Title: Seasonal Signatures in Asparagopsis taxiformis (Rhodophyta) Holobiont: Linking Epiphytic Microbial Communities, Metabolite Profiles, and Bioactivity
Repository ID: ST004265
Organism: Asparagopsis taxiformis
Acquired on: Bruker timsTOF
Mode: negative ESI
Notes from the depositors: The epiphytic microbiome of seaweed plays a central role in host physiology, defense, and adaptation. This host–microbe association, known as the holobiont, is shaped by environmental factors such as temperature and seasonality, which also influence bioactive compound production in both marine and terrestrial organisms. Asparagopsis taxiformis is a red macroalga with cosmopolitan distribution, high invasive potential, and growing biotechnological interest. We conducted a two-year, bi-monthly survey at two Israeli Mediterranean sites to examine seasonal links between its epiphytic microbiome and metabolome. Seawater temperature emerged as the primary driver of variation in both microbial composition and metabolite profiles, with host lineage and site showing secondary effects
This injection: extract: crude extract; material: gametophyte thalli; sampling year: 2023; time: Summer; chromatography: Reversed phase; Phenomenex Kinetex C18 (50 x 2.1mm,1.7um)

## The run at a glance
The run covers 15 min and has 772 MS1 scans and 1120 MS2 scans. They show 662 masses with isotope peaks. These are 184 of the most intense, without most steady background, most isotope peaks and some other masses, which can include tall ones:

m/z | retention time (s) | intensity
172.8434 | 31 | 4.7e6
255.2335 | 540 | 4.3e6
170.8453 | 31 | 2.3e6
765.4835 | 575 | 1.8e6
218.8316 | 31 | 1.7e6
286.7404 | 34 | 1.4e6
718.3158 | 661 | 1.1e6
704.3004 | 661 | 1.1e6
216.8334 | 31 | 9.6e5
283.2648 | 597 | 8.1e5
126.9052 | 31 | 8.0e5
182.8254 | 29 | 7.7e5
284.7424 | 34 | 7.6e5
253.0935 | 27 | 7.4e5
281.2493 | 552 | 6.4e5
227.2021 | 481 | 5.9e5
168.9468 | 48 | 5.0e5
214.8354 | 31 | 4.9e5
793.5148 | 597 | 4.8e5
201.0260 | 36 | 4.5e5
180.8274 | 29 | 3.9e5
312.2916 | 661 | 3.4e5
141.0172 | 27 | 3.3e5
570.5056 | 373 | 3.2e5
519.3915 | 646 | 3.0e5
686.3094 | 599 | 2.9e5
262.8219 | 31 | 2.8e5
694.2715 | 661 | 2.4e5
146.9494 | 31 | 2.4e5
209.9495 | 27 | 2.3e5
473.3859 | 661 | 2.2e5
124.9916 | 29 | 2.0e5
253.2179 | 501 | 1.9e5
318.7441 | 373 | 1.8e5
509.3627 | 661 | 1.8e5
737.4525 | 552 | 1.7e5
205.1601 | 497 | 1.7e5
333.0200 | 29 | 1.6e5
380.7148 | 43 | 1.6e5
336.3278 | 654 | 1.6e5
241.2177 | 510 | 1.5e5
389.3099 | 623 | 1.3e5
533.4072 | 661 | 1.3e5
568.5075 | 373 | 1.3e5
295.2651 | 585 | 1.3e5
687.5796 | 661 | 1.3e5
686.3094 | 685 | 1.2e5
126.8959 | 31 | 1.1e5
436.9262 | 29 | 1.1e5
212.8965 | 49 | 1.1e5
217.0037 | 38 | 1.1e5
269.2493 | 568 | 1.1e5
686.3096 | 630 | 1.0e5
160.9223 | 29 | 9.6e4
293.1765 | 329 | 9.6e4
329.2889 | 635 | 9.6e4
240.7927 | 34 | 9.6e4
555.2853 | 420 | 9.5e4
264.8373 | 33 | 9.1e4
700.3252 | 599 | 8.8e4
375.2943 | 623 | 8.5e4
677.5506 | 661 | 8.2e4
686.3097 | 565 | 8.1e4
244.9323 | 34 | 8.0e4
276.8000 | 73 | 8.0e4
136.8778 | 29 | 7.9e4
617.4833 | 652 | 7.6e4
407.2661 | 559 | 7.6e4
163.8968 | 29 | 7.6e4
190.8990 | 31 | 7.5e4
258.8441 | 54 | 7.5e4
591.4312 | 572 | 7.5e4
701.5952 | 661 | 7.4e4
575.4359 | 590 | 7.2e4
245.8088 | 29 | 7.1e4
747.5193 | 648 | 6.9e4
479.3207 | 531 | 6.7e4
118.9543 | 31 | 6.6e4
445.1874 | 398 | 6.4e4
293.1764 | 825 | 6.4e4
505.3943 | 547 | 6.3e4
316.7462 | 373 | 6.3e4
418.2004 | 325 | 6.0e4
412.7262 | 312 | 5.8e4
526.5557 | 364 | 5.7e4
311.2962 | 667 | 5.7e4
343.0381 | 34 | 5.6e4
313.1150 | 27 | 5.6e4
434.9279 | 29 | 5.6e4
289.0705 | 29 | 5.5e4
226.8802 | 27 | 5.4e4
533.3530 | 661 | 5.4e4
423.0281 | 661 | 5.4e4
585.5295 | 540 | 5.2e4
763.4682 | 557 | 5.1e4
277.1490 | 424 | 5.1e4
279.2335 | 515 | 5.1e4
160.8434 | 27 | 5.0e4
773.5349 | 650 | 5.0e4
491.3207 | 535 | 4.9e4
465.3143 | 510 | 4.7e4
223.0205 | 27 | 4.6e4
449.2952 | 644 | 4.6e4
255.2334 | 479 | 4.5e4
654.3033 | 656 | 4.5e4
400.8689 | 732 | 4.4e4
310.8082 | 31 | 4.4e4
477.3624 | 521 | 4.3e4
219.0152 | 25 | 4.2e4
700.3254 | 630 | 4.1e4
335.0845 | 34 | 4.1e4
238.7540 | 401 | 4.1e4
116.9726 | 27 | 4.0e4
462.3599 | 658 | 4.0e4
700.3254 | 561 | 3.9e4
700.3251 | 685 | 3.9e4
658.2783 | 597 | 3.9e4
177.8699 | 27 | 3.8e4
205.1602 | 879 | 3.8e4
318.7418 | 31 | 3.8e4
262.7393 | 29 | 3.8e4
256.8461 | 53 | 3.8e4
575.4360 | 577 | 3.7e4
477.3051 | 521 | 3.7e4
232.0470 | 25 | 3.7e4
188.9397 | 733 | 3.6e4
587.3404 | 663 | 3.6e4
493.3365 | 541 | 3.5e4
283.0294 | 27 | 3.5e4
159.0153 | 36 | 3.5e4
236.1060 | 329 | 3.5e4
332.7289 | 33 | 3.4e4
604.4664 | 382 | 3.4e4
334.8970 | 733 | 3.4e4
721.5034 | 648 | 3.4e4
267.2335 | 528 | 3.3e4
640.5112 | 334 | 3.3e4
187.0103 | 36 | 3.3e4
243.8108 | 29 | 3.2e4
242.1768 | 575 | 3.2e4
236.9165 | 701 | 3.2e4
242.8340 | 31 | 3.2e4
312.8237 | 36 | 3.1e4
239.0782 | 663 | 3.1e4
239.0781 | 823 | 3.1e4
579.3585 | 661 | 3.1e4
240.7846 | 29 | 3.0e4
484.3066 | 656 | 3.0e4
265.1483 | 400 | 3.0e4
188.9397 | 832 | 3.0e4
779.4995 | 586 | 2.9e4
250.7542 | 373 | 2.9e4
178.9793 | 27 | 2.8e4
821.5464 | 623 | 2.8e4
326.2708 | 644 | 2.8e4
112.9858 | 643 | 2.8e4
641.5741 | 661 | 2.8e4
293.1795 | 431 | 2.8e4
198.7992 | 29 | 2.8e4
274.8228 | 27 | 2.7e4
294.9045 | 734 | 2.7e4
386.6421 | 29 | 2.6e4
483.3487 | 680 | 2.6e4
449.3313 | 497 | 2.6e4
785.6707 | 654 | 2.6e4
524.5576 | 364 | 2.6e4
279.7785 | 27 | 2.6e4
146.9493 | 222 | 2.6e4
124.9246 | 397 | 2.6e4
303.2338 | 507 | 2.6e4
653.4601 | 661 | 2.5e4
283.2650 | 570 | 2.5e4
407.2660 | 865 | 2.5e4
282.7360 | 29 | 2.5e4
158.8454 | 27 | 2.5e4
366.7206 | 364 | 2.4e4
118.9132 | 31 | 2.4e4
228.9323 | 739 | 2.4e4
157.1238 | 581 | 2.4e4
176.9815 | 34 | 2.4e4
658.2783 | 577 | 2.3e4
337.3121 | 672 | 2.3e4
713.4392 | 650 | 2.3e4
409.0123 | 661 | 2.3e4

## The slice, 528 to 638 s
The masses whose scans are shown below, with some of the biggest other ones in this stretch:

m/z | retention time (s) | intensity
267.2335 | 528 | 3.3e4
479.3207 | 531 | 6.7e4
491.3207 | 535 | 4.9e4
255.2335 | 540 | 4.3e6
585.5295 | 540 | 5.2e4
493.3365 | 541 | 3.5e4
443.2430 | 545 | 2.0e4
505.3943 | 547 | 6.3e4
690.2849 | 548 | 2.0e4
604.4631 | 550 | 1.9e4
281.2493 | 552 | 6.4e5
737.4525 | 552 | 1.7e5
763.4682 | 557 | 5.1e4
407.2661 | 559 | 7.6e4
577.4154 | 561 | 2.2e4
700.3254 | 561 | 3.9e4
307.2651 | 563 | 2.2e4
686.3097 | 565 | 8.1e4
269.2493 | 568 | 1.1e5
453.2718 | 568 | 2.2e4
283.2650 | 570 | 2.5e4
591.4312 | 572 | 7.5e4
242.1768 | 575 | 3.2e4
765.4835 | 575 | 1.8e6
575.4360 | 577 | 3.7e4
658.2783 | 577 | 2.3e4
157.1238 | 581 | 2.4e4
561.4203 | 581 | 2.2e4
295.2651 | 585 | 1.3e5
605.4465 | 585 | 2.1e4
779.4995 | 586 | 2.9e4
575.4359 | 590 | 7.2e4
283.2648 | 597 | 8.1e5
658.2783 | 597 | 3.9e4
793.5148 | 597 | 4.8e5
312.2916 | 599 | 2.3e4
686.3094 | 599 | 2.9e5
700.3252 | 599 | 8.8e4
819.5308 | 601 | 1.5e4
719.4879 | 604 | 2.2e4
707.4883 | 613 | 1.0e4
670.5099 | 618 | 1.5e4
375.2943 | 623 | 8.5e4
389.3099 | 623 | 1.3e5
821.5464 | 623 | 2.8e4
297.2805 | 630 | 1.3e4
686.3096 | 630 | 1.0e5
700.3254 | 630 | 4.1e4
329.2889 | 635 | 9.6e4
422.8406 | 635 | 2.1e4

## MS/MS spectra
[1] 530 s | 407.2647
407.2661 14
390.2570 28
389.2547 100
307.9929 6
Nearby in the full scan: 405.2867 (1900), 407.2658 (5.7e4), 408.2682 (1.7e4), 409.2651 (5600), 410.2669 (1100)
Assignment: Tentative composition C20H39O8-. A better scan would help confirm this.
Assigned peaks: 389.2547: C20H37O7- (loss of H2O) | 407.2661: C20H39O8- precursor

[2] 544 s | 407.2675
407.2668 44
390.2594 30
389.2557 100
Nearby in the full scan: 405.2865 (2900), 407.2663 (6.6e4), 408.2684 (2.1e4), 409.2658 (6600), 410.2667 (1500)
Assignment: The ion is C20H39O8-. A better scan would help confirm this.
Assigned peaks: 389.2557: C20H37O7- (loss of H2O) | 407.2668: C20H39O8- precursor

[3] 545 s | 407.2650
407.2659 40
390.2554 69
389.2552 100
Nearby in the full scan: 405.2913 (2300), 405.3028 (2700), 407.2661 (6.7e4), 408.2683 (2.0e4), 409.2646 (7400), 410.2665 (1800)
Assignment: The ion is C20H39O8-. A better scan would help confirm this.
Assigned peaks: 389.2552: C20H37O7- (loss of H2O) | 407.2659: C20H39O8- precursor

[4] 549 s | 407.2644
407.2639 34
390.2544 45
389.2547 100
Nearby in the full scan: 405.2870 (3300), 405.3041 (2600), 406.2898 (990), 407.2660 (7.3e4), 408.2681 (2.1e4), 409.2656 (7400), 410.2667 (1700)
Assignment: The ion is C20H39O8-. A better scan would help confirm this.
Assigned peaks: 389.2547: C20H37O7- (loss of H2O) | 407.2639: C20H39O8- precursor

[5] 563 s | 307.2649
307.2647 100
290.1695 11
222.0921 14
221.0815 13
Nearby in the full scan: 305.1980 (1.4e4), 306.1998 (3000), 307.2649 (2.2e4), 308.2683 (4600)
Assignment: Tentative composition C20H35O2-.

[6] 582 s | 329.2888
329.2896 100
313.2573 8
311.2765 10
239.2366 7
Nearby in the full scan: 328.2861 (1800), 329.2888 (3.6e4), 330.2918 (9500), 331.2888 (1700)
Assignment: Tentative composition C20H41OS-.

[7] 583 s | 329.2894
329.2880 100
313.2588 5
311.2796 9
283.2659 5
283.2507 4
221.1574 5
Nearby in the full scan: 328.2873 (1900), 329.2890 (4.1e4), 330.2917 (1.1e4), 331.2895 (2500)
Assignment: Tentative composition C20H41OS-. A better scan would help confirm this.

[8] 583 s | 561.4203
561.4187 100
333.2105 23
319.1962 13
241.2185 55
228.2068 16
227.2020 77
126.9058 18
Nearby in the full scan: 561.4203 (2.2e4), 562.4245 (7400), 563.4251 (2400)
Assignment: Tentative composition C31H61O6S-.
Assigned peaks: 227.2020: C14H27O2- | 319.1962: C16H31O4S- | 333.2105: C17H33O4S- | 561.4187: C31H61O6S- precursor

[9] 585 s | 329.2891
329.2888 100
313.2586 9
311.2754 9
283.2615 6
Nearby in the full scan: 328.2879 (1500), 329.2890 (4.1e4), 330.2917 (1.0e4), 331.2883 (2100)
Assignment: Tentative composition C20H41OS-. A better scan would help confirm this.

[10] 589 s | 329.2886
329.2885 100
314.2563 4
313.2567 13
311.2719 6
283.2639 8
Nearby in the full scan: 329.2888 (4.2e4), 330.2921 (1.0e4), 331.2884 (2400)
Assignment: Tentative composition C20H41OS-. A better scan would help confirm this.

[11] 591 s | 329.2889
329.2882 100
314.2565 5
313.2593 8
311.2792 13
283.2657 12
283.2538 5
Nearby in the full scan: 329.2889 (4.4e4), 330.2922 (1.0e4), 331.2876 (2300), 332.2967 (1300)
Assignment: Tentative composition C20H41OS-. A better scan would help confirm this.

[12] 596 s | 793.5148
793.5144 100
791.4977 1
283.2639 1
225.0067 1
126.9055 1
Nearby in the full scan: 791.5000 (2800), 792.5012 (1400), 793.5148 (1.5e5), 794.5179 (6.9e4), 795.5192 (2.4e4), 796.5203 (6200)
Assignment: A weak lead: SQDG 32:0, C41H78O12S, [M-H]-. A better scan would help confirm this.
Assigned peaks: 225.0067: C6H9O7S- | 283.2639: C18H35O2- | 793.5144: C41H77O12S- precursor

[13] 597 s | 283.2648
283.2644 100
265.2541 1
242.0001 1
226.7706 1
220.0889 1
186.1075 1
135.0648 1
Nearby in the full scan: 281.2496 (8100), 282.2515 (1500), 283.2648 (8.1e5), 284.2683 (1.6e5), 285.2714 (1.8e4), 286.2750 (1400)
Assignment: Appears at about the same time as scan 12, whose fragments include this mass, so it may be a piece formed before the scan. Going by this scan only: Ion C18H35O2-, likely [M-H]- of C18H36O2; structure open.

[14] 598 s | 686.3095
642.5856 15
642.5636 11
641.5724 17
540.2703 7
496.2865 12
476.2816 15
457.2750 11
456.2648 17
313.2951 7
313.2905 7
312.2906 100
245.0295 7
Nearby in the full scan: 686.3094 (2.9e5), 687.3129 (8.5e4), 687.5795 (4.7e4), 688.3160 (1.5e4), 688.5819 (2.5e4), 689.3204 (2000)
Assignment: Candidate ion formulas, none certain: C38H44N3O9- 0.21.

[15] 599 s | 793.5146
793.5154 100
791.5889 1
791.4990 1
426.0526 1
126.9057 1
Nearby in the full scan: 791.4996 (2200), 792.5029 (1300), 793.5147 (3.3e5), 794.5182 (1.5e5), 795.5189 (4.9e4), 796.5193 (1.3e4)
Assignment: Tentative composition C41H77O12S-. A better scan would help confirm this.

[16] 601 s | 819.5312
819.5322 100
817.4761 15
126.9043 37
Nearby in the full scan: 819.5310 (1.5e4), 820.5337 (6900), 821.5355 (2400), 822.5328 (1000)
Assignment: Tentative composition C43H79O12S-. A better scan would help confirm this.

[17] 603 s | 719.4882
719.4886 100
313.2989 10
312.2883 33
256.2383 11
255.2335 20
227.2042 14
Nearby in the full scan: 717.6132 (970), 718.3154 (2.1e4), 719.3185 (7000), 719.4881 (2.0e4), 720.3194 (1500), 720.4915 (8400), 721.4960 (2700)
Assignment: The ion is C38H72O10P-. A better scan would help confirm this.

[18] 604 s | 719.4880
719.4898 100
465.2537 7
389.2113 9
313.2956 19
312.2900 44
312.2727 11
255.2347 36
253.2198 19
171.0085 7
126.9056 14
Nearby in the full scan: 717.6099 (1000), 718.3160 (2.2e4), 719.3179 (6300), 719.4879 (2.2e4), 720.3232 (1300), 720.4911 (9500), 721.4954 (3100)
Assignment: The ion is C38H72O10P-. A better scan would help confirm this.

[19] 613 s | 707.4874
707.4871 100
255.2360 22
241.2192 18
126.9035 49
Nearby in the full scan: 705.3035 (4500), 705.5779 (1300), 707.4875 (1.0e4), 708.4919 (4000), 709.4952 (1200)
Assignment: Tentative composition C37H72O10P-. A better scan would help confirm this.

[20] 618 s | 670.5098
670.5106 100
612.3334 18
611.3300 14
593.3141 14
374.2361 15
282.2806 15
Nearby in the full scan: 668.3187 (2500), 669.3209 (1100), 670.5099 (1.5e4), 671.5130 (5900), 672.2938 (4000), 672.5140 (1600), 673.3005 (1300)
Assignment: Tentative composition C38H72NO6S-. A better scan would help confirm this.

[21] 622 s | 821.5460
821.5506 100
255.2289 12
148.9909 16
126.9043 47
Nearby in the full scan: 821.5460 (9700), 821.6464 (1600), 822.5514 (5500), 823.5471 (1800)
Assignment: Tentative composition C43H81O12S-.

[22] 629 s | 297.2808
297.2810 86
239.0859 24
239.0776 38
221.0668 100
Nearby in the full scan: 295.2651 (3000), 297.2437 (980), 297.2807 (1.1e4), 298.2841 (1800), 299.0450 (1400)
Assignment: The ion is C19H37O2-. Some main peaks are unassigned, so the spectrum may be mixed.

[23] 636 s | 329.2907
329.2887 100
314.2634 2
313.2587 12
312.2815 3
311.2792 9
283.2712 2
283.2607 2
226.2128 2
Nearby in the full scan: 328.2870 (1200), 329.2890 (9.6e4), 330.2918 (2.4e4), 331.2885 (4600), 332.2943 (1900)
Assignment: Tentative composition C19H38NO3-. The selected precursor is its M+1 isotope peak.

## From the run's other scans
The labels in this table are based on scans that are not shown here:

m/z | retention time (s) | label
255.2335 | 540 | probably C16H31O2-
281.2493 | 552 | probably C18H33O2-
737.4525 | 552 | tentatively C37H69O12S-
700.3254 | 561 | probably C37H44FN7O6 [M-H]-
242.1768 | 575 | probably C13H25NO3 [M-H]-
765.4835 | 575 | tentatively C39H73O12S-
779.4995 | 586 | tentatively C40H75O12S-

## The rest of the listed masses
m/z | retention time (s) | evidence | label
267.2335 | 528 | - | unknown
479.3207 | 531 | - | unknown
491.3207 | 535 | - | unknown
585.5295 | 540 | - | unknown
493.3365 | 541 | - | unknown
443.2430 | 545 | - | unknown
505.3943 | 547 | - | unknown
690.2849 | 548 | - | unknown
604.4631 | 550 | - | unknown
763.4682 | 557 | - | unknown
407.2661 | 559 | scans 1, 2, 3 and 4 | tentatively C20H39O8-
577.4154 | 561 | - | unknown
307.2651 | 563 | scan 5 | tentatively C20H35O2-
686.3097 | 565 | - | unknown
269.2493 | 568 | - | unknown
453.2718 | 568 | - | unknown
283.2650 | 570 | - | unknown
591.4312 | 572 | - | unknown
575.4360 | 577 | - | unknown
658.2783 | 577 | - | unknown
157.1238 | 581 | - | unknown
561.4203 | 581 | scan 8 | tentatively C31H61O6S-
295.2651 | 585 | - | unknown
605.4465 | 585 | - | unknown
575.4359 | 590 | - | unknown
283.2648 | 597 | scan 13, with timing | C18H35O2-, probably an in-source fragment of the molecule that gives 793.5148 (tentatively SQDG 32:0)
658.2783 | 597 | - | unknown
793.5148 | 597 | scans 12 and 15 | tentatively SQDG 32:0, C41H78O12S [M-H]-
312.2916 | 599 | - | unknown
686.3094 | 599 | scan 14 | unknown
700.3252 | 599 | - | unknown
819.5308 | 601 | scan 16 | tentatively C43H79O12S-
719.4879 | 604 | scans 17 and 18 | probably C38H72O10P-
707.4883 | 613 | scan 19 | tentatively C37H72O10P-
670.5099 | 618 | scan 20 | tentatively C38H72NO6S-
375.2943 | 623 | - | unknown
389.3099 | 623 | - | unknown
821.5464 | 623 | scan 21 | tentatively C43H81O12S-
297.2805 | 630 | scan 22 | probably C19H37O2- (the spectrum may be mixed)
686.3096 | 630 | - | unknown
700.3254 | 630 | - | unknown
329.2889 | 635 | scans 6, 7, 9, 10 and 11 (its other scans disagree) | tentatively C20H41OS-
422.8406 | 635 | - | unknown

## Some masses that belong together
- At 597 s, 2 masses probably come from one molecule, tentatively SQDG 32:0 (C41H78O12S): 793.5148 [M-H]- and 283.2648 fragment.